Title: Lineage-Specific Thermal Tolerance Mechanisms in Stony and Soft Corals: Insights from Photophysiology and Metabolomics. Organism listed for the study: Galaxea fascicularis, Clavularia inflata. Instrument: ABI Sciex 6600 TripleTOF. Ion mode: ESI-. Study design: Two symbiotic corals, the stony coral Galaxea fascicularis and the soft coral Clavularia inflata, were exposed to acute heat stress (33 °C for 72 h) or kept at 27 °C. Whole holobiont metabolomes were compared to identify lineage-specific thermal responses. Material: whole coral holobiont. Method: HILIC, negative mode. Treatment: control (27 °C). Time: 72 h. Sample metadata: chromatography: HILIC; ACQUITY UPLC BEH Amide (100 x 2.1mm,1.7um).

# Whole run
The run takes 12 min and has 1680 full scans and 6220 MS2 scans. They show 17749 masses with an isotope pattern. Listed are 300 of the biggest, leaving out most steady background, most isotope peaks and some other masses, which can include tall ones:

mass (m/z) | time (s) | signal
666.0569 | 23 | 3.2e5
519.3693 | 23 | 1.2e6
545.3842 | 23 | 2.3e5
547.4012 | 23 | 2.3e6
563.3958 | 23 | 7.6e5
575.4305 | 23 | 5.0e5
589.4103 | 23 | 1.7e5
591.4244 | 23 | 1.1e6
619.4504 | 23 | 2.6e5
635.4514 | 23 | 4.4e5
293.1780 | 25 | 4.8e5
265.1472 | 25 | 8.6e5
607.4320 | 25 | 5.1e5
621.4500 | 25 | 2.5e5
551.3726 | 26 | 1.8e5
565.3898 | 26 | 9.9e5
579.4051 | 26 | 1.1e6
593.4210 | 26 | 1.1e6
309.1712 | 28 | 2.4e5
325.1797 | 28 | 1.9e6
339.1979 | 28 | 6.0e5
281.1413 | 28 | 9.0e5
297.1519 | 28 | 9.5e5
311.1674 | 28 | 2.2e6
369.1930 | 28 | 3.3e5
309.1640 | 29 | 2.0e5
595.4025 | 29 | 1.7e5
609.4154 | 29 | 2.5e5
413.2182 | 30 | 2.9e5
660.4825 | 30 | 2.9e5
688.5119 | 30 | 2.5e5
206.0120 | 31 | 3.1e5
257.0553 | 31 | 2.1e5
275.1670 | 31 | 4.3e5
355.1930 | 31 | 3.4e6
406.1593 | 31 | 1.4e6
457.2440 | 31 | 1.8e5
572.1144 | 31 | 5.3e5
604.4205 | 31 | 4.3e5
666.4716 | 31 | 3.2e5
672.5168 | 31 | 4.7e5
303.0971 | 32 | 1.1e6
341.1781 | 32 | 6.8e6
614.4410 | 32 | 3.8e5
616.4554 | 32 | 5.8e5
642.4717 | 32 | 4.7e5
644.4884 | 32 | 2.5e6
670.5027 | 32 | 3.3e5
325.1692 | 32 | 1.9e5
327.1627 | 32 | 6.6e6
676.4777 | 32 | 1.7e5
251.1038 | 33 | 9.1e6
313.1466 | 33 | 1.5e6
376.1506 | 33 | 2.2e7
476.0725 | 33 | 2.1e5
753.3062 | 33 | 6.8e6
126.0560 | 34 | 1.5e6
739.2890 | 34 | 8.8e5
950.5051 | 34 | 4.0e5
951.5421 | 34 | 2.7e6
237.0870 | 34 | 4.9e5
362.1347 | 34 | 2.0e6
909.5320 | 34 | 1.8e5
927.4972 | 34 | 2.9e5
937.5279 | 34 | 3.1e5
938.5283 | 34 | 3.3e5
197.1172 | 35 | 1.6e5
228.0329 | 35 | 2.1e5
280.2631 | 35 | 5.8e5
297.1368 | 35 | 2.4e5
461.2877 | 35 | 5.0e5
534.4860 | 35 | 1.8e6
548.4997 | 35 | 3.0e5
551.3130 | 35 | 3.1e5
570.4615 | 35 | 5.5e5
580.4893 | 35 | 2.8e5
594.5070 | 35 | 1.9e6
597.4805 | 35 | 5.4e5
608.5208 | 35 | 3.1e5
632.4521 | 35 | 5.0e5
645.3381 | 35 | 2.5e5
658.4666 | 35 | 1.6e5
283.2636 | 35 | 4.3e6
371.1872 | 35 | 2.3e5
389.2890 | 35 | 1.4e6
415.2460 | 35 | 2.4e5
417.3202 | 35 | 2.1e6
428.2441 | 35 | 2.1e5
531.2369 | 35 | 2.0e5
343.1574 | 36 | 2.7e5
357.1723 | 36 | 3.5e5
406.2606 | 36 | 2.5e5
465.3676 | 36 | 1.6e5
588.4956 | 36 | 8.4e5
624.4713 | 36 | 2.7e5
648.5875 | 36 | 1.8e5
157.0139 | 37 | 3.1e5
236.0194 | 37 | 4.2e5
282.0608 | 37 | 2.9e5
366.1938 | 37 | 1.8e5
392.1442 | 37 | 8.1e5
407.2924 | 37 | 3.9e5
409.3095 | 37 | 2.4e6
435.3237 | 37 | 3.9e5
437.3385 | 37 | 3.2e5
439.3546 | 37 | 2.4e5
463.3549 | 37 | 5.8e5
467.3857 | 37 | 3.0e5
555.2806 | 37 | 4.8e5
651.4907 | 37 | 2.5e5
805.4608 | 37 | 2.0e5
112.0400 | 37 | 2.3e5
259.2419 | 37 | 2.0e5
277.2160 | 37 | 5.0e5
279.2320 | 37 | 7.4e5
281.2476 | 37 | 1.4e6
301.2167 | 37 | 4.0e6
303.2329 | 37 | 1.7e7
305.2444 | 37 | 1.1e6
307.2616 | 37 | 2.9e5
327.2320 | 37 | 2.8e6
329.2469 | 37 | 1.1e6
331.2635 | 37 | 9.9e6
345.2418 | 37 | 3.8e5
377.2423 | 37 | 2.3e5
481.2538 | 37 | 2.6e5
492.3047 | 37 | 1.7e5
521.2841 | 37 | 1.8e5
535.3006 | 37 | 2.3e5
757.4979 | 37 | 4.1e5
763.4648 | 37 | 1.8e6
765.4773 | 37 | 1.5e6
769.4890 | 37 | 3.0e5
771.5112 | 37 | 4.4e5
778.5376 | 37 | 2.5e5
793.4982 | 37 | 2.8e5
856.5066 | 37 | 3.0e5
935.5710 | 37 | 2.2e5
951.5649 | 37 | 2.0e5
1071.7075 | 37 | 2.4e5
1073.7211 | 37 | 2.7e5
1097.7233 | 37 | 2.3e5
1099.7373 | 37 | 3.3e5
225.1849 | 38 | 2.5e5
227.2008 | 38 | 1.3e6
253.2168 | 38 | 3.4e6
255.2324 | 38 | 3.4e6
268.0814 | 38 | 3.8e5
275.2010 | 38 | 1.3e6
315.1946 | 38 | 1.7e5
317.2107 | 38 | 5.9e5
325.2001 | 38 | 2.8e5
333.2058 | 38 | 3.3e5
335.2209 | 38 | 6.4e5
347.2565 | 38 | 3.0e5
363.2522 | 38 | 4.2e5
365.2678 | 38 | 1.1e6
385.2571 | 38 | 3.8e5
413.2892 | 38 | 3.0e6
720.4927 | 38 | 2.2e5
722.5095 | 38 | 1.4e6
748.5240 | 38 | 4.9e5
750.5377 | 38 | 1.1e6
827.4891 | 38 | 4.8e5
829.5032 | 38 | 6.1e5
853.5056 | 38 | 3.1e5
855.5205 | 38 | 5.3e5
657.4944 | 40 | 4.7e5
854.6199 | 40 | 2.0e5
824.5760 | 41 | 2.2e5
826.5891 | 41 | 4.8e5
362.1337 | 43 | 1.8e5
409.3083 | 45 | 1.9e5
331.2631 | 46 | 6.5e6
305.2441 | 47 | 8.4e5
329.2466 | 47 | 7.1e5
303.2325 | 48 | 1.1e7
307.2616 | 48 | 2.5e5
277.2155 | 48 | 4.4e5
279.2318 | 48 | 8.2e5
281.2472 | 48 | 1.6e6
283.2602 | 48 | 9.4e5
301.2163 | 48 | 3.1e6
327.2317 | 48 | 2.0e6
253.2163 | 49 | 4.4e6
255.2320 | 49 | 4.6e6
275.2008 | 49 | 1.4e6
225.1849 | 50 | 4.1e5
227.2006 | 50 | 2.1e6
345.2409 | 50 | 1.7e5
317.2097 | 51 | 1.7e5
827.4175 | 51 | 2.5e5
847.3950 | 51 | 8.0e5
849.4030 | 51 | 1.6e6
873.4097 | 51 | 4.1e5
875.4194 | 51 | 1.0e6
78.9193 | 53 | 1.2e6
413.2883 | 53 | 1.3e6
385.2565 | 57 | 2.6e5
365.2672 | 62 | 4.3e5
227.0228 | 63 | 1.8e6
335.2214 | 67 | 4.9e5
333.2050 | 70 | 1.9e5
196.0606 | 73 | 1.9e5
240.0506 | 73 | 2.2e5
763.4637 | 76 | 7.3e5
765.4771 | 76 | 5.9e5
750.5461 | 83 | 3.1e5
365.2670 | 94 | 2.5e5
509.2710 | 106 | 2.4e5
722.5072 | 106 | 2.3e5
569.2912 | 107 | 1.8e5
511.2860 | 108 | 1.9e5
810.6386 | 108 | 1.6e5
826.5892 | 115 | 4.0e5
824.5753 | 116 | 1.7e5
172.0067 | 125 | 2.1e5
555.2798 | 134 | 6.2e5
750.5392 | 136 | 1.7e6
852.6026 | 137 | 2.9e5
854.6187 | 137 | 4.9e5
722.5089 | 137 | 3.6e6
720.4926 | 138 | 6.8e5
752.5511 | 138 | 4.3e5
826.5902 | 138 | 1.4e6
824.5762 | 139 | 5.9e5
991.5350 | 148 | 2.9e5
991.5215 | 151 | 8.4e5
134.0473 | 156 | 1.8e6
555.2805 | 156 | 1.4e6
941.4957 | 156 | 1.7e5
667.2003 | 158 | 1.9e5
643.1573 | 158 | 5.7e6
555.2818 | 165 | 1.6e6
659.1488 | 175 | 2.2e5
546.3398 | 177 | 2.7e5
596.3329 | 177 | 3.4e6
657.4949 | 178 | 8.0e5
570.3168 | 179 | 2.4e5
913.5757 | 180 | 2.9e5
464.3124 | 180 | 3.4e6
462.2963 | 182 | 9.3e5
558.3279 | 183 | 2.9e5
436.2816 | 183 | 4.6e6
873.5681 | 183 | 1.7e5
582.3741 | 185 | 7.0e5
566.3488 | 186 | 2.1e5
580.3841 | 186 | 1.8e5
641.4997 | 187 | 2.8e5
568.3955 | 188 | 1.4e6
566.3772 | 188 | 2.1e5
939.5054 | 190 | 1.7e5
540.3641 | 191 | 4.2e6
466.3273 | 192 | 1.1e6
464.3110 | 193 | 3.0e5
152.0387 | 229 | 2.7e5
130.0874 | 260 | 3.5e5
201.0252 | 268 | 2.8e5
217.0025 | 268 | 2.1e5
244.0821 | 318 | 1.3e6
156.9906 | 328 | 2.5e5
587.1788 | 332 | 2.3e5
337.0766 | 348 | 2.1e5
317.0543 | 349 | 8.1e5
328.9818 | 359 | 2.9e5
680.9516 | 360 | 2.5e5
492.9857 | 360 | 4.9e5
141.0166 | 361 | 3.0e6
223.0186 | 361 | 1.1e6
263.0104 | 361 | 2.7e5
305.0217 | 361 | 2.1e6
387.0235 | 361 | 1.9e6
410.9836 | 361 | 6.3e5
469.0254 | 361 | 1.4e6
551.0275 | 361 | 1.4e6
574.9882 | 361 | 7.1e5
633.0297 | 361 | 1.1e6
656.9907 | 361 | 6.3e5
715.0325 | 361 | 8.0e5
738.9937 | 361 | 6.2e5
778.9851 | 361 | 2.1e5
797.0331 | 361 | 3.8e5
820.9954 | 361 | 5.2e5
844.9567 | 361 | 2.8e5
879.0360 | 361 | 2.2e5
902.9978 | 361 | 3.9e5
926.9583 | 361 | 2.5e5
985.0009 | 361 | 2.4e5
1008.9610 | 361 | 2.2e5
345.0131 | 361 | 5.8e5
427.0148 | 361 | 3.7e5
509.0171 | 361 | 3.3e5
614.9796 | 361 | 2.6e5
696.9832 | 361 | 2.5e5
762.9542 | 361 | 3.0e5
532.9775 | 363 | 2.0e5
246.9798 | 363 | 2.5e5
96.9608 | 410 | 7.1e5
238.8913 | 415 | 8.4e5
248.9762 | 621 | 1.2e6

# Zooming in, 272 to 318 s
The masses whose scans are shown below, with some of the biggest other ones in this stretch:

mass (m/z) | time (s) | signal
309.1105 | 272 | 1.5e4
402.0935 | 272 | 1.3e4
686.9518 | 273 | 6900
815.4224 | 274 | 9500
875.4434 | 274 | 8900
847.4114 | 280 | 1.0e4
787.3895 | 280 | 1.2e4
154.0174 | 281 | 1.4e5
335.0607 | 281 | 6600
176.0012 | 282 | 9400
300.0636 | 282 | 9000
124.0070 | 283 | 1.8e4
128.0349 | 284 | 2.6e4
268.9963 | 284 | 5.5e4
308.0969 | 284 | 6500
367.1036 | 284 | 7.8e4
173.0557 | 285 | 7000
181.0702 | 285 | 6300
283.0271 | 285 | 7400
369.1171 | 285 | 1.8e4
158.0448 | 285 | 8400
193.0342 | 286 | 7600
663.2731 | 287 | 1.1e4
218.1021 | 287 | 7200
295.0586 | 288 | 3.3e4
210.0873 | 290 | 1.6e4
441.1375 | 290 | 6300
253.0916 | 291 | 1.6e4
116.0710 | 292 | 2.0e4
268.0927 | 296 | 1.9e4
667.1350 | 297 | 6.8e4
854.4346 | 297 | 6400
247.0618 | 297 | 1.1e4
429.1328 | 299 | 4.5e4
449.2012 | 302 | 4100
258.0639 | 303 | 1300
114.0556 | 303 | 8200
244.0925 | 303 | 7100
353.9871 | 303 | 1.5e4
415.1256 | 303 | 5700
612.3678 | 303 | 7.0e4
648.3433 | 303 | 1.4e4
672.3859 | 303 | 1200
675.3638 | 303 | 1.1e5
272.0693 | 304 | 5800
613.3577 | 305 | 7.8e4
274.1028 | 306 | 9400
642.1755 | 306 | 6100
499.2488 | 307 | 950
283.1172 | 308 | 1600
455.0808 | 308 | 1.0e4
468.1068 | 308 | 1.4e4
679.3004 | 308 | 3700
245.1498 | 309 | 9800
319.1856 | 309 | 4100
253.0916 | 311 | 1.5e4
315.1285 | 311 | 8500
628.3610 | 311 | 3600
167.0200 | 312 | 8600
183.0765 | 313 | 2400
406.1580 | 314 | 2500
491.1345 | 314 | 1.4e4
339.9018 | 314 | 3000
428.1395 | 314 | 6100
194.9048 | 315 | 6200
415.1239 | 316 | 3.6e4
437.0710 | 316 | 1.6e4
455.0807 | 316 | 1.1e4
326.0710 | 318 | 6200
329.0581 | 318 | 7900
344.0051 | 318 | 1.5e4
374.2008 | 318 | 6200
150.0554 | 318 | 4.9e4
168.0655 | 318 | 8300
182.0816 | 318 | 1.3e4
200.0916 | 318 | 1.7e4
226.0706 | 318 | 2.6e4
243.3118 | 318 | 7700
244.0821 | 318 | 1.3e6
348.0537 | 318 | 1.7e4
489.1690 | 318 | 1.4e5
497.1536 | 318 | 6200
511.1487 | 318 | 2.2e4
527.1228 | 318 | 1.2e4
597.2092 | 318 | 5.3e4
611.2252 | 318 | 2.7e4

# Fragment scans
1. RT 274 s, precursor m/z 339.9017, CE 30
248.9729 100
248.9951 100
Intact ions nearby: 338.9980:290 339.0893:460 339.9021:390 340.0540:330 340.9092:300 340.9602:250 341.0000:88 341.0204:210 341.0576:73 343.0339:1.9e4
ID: Likely inorganic or metal-containing ion. A better scan would help confirm this. Estimated probability 0.76. The spectrum may be mixed.

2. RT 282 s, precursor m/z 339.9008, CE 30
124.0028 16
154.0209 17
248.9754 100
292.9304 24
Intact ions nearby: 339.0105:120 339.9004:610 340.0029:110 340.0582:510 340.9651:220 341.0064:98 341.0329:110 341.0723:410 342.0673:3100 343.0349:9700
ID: Likely inorganic or metal-containing ion. A better scan would help confirm this. Estimated probability 0.75. The spectrum may be mixed.

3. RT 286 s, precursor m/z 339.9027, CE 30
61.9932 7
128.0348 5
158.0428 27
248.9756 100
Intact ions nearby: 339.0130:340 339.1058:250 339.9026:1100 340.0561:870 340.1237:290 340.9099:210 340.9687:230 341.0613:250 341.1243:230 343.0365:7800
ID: Likely inorganic or metal-containing ion. A better scan would help confirm this. Estimated probability 0.78. The spectrum may be mixed.

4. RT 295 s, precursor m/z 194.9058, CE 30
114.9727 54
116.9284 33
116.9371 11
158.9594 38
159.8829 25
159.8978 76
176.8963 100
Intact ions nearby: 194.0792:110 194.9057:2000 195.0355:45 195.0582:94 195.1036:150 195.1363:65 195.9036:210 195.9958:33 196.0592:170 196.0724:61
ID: Likely inorganic or metal-containing ion. Estimated probability 0.80.

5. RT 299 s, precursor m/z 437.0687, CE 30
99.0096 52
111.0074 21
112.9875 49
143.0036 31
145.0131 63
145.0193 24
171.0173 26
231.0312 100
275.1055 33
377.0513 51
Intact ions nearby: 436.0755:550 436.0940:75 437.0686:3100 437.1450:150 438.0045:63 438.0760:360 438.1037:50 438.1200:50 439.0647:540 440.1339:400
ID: Ion formula probably C18H12F7N2O3-. A better scan would help confirm this. Estimated probability 0.79.
Assigned peaks:
  377.0513: C16H8F7N2O- (loss of C2H4O2)
  171.0173: C7H2F3N2-
  145.0131: C3H4F3O3-
  99.0096: C4H3O3-

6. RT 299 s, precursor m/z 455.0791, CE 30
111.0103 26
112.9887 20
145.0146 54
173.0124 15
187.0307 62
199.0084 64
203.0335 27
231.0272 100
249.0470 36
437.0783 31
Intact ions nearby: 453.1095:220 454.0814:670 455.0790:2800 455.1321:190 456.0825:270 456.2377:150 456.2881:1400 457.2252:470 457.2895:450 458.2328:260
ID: Ion formula probably C18H14F7N2O4-. Another ion of the same compound would help confirm this. Estimated probability 0.58.
Assigned peaks:
  437.0783: C18H12F7N2O3- (loss of H2O)
  112.9887: C4HO4-

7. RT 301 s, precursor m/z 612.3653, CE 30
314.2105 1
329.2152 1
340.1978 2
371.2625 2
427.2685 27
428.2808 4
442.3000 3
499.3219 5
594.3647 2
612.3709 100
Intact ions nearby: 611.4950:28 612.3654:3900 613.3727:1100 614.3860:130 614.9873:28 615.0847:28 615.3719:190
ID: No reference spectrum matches. Formula candidates: C32H54NO10-, score 0.15.

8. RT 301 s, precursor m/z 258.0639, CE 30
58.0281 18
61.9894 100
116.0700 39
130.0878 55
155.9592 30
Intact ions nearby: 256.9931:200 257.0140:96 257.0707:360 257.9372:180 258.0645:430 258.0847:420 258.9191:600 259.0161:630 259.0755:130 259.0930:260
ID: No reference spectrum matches. Formula candidates: C7H16NO7S-, score 0.57. If C7H16NO7S-: fragment formulas: 155.9592 CH2NO6S-, 130.0878 C6H12NO2-, 116.0700 C5H10NO2-, 58.0281 C2H4NO-. The spectrum may be mixed.

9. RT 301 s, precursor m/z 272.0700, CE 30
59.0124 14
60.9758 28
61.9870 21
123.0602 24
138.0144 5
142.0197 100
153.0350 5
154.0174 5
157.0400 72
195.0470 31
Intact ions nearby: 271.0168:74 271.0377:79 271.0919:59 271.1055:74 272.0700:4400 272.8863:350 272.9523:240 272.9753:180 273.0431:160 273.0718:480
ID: Ion formula probably C10H14N3O4S-. A better scan would help confirm this. Estimated probability 0.86.
Assigned peaks:
  157.0400: C9H5N2O-
  154.0174: C3H8NO4S- (loss of C7H6N2)
  153.0350: C3H9N2O3S- (loss of C7H5NO)
  60.9758: CHOS-

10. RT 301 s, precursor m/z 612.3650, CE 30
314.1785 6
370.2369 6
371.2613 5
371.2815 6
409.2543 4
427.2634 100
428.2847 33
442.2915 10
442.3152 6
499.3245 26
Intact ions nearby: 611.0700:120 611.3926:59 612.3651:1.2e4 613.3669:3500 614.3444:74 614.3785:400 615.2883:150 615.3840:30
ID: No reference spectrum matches. Formula candidates: C32H55NO8P-, score 0.58. Top candidate: [M-H]- of C32H56NO8P. If C32H55NO8P-: fragment formulas: 427.2634 C23H40O5P-, 371.2815 C21H39O5-, 371.2613 C24H35O3-.

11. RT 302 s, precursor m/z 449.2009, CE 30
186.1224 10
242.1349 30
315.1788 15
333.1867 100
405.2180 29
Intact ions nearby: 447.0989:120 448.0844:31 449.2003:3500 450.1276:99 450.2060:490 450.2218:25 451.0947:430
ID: The ion is C21H29N4O7-. A better scan would help confirm this. Much of the strong signal is not assigned to this ion.

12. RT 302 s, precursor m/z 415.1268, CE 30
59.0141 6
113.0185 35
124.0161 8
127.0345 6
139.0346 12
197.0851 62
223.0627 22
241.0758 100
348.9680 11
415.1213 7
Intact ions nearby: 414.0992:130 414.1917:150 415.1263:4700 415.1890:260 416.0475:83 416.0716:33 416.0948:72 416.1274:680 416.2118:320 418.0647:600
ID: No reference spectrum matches. Formula candidates: C16H23N4O7S-, score 0.30. Fragments with one fitting formula: 59.0141 C2H3O2-.

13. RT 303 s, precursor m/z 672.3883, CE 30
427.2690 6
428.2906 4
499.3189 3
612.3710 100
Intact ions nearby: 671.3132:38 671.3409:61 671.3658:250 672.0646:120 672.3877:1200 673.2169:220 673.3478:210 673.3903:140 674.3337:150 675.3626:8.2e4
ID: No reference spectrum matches. Formula candidates: C41H54NO7-, score 0.23; C34H58NO12-, score 0.18. Losses from the precursor: C2H4O2 to 612.3710.

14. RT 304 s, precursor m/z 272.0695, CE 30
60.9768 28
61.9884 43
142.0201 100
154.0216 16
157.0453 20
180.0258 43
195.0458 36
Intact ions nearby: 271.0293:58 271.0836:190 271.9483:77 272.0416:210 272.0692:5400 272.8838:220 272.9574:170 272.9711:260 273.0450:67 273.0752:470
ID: Ion formula probably C10H14N3O4S-. A better scan would help confirm this. Estimated probability 0.86.
Assigned peaks:
  157.0453: C6H9N2OS- (loss of C4H5NO3)
  60.9768: CHOS-

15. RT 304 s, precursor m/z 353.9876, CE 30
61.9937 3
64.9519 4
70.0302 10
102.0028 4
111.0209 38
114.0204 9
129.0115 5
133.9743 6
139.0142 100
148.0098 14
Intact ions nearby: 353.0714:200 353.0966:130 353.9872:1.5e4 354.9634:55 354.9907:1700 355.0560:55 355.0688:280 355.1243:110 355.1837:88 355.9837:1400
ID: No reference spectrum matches. Formula: undetermined. Fragments with one fitting formula: 114.0204 C4H4NO3-, 70.0302 C3H4NO-.

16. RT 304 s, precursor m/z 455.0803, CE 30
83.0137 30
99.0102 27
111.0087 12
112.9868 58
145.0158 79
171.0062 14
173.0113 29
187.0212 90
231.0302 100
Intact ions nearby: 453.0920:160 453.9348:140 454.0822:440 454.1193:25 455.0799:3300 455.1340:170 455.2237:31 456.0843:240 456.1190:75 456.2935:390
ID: Ion formula probably C18H14F7N2O4-. Another ion of the same compound would help confirm this. Estimated probability 0.64.

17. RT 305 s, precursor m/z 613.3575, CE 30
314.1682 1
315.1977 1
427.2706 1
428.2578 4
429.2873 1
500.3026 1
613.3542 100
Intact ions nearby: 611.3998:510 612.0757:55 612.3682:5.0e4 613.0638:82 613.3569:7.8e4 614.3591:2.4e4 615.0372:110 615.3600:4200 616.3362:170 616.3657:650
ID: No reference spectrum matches. Formula candidates: C32H53O11-, score 0.49.

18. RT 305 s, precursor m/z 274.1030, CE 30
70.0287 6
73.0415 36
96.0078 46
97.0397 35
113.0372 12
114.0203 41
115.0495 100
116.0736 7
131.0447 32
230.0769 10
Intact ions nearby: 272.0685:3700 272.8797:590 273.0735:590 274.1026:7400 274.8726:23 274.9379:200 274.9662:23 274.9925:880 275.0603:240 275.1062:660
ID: Ion C10H16N3O6-, likely [M-H]- of C10H17N3O6; structure open. Estimated probability 0.97. Likely class: Carboxylic acids and derivatives.
Possible structures for C10H17N3O6 [M-H]- (probability):
  CC(=O)NC(C(=O)NC(CC(N)=O)C(=O)O)C(C)O (in silico) (0.10)
  something else (0.90)
Assigned peaks:
  230.0769: C8H12N3O5- (loss of C2H4O)
  131.0447: C4H7N2O3- (loss of C6H9NO3)
  115.0495: C4H7N2O2- (loss of C6H9NO4)
  114.0203: C4H4NO3- (loss of C6H12N2O3)
  113.0372: C4H5N2O2- (loss of C6H11NO4)
  97.0397: C4H5N2O- (loss of C6H11NO5)
  96.0078: C4H2NO2- (loss of C6H14N2O4)
  73.0415: C2H5N2O-
  70.0287: C3H4NO-

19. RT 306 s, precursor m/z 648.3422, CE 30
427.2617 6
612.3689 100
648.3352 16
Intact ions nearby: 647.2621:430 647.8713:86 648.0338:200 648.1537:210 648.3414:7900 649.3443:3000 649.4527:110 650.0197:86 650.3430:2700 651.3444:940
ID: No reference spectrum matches. Formula candidates: C32H55ClNO10-, score 0.09. Losses from the precursor: HCl to 612.3689.

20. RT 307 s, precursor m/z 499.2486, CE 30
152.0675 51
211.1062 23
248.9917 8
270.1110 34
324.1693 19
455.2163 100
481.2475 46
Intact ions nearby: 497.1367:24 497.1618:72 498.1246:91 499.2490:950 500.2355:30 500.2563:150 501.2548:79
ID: Ion formula probably C19H34F3N6O6-. Another ion of the same compound would help confirm this. Estimated probability 0.65.
Assigned peaks:
  455.2163: C18H30F3N4O6- (loss of CH4N2)

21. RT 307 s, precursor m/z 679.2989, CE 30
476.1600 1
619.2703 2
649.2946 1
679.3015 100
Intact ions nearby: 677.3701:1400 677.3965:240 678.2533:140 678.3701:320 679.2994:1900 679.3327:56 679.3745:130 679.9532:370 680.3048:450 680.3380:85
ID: Ion C40H43N2O8-, likely [M-H]- of C40H44N2O8; structure open. A better scan would help confirm this. Estimated probability 0.72.
Possible structures for C40H44N2O8 [M-H]- (probability):
  O=C1CCC2(O)C3Cc4cc(-c5cc6c7c(c5O)OC5C(=O)CCC8(O)C(C6)N(CC6CC6)CCC758)c(O)c5c4C2(CCN3CC2CC2)C1O5 (0.36)
  something else (0.64)
Assigned peaks:
  679.3015: C40H43N2O8- precursor
  649.2946: C39H41N2O7- (loss of CH2O)
  619.2703: C39H39O7- (loss of CH4N2O)

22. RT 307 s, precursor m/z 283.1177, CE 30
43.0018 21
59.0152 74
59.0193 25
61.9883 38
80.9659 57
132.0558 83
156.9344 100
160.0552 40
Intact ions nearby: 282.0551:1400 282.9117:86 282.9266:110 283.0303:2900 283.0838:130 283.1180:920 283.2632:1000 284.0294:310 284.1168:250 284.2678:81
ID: Ion formula probably C14H19O6-. A better scan would help confirm this. Much of the strong signal is not assigned to this ion. The spectrum may be mixed.

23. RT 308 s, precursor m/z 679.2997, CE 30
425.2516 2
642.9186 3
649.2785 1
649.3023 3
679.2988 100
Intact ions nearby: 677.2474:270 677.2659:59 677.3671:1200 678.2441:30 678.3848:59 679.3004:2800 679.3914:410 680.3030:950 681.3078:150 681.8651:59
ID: Ion formula probably C40H43N2O8-. A better scan would help confirm this.

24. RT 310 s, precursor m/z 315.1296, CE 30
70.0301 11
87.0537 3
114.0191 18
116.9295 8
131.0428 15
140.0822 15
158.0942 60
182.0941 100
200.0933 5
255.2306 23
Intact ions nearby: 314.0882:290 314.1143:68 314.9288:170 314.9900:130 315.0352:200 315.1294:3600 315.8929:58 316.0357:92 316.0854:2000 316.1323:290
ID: Ion formula probably C12H19N4O6-. Estimated probability 0.69.
Assigned peaks:
  200.0933: C9H14NO4- (loss of C3H5N3O2)
  182.0941: C8H12N3O2- (loss of C4H7NO4)
  158.0942: C6H12N3O2- (loss of C6H7NO4)
  140.0822: C6H10N3O- (loss of C6H9NO5)
  114.0191: C4H4NO3-
  70.0301: C3H4NO-

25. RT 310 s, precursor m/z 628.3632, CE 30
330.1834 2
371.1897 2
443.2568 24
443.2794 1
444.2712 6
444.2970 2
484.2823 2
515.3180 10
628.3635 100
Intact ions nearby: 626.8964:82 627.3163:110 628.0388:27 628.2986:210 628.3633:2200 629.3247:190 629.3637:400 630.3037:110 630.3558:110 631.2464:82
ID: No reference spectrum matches. Formula candidates: C32H55NO9P-, score 0.23.

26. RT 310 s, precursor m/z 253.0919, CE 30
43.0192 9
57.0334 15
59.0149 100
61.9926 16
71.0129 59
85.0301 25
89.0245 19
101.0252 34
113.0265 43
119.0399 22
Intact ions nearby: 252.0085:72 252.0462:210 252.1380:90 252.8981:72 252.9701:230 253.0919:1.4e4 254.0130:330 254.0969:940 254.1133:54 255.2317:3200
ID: [M-H]- of C9H18O8; a weak lead is OCC(O)COC1OC(CO)C(O)C(O)C1O or something close to it. Estimated probability 0.56.
Assigned peaks:
  101.0252: C4H5O3- (loss of C5H12O5)
  89.0245: C3H5O3- (loss of C6H12O5)
  85.0301: C4H5O2- (loss of C5H12O6)
  71.0129: C3H3O2- (loss of C6H14O6)
  59.0149: C2H3O2- (loss of C7H14O6)
  57.0334: C3H5O- (loss of C6H12O7)
  43.0192: C2H3O-

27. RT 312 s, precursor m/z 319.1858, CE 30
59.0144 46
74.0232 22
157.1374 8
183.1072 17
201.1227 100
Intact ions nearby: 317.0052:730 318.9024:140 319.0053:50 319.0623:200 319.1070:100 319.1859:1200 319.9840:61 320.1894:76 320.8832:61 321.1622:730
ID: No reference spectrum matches. Formula candidates: C14H27N2O6-, score 0.40. Fragments with one fitting formula: 74.0232 C2H4NO2-, 59.0144 C2H3O2-. Often a marker: 74.0232 (glycinate); isomers are possible.

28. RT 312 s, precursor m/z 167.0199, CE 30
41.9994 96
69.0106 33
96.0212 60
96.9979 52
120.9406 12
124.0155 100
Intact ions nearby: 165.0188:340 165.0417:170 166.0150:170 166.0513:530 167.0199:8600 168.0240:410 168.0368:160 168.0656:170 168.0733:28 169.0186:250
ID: [M-H]-, C5H4N4O3, O=c1[nH]c(=O)c2[nH]c(=O)[nH]c2[nH]1, Uric acid [level 2]. Class: Imidazopyrimidines.
Assigned peaks:
  124.0155: C4H2N3O2- (loss of HNCO)
  96.0212: C3H2N3O- (loss of C2HNO2)
  69.0106: C2HN2O- (loss of C3H2N2O2)
  41.9994: CNO- cyanate

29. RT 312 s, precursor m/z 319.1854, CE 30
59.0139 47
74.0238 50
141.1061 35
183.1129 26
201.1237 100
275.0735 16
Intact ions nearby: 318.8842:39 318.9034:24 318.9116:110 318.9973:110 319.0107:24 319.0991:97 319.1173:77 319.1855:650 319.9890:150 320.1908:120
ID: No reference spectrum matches. Formula candidates: C14H27N2O6-, score 0.39. Fragments with one fitting formula: 74.0238 C2H4NO2-, 59.0139 C2H3O2-. Often a marker: 74.0238 (glycinate); isomers are possible.

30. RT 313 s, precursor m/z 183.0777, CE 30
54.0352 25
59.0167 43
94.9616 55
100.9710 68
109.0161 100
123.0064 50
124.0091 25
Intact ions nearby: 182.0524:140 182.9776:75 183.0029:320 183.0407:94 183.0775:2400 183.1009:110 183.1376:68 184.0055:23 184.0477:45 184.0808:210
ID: Ion formula probably C8H11N2O3-. Another ion of the same compound would help confirm this. Much of the strong signal is not assigned to this ion.

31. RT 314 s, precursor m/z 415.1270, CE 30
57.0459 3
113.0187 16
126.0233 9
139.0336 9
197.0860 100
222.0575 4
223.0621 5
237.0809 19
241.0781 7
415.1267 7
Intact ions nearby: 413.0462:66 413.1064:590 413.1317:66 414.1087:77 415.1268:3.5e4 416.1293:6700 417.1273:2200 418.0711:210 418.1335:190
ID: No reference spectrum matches. Formula candidates: C16H23N4O7S-, score 0.21.

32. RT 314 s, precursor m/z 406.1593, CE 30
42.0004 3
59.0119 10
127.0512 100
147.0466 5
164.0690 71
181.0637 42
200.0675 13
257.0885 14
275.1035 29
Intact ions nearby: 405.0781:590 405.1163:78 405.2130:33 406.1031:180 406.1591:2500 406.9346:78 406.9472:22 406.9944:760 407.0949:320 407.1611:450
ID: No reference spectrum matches. Formula candidates: C19H24N3O7-, score 0.42. Fragments with one fitting formula: 59.0119 C2H3O2-.

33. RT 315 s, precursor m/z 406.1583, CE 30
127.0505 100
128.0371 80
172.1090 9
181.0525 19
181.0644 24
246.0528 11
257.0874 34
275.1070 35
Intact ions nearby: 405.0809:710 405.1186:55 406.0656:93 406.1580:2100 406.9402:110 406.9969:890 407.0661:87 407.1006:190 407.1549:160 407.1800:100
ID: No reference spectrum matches. Formula candidates: C19H24N3O7-, score 0.28; C23H24N3O2S-, score 0.09.

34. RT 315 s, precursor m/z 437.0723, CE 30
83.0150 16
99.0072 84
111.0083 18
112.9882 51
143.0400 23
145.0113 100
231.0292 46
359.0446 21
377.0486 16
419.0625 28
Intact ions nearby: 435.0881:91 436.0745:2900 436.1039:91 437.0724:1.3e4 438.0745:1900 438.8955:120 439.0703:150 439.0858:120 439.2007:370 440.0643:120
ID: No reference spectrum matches. Formula: undetermined. Losses from the precursor: H2O to 419.0625. Fragments with one fitting formula: 83.0150 C4H3O2-.

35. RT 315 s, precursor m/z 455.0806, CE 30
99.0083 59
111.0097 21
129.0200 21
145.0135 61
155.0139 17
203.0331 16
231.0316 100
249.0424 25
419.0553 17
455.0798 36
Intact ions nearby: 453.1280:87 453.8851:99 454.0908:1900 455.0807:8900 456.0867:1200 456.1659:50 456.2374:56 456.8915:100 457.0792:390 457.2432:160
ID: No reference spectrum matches. Formula candidates: C13H20N4O12P-, score 0.61. Top candidate: [M-H]- of C13H21N4O12P. If C13H20N4O12P-: peaks explained: 419.0553 C13H16N4O10P-, 99.0083 C4H3O3-.

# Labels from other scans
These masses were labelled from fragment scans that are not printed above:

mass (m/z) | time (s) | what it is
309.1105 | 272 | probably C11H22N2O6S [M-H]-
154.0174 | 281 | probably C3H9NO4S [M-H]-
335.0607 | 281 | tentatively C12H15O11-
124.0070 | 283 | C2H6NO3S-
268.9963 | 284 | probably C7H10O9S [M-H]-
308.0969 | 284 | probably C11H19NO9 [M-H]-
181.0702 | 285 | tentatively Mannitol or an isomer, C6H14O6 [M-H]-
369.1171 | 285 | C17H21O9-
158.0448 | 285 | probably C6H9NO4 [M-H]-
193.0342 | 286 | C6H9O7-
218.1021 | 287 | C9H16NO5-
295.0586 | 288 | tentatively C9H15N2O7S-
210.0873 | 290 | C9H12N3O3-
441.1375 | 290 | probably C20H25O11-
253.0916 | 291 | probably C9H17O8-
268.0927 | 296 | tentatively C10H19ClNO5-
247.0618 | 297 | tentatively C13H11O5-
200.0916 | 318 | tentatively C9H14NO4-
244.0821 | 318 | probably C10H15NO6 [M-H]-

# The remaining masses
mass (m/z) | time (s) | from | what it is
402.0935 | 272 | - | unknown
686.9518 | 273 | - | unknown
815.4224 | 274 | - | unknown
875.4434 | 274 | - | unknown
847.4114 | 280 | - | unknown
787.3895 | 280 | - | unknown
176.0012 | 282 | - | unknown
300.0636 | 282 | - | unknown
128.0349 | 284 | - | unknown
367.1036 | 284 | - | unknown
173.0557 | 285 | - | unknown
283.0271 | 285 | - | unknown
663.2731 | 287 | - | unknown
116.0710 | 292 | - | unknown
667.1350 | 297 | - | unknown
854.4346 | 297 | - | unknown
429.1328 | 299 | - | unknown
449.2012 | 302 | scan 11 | probably C21H29N4O7- (the spectrum may be mixed)
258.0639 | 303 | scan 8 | unknown
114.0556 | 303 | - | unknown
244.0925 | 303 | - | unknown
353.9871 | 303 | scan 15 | unknown
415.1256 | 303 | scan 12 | unknown
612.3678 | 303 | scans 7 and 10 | unknown
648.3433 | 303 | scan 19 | unknown
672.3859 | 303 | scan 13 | unknown
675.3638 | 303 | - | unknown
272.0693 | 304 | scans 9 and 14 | tentatively C10H14N3O4S-
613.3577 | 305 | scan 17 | unknown
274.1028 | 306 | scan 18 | probably C10H17N3O6 [M-H]-
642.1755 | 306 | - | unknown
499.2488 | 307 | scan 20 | tentatively C19H34F3N6O6-
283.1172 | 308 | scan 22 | tentatively C14H19O6- (the spectrum may be mixed)
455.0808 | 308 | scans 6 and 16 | tentatively C18H14F7N2O4-
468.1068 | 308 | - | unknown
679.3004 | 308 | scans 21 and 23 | probably C40H44N2O8 [M-H]-
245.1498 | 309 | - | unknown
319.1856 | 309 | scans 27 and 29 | unknown
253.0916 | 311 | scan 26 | tentatively OCC(O)COC1OC(CO)C(O)C(O)C1O or an isomer, C9H18O8 [M-H]-
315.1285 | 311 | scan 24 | tentatively C12H19N4O6-
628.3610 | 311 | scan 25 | unknown
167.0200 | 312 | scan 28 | putatively Uric acid, C5H4N4O3 [M-H]-
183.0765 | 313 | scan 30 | tentatively C8H11N2O3- (the spectrum may be mixed)
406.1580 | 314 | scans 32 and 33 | unknown
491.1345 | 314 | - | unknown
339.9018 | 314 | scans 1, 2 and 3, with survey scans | probably an isotope peak of 337.9032
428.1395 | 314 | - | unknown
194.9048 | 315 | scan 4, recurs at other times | probably an inorganic or metal-containing ion (perhaps background, or a peak's tail)
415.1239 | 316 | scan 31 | unknown
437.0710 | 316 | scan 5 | tentatively C18H12F7N2O3-
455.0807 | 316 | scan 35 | unknown
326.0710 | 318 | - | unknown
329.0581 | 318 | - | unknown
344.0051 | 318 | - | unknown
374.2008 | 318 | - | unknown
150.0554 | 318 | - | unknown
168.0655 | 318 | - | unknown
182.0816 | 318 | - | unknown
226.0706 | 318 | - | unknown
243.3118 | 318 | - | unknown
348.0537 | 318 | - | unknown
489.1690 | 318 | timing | probably [2M-H]- of the molecule that gives 244.0821 (C10H15NO6)
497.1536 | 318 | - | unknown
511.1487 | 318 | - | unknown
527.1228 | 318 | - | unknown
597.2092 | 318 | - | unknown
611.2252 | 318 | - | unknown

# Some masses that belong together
- At 318 s, 2 masses probably come from one molecule, C10H15NO6: 244.0821 [M-H]- and 489.1690 [2M-H]-.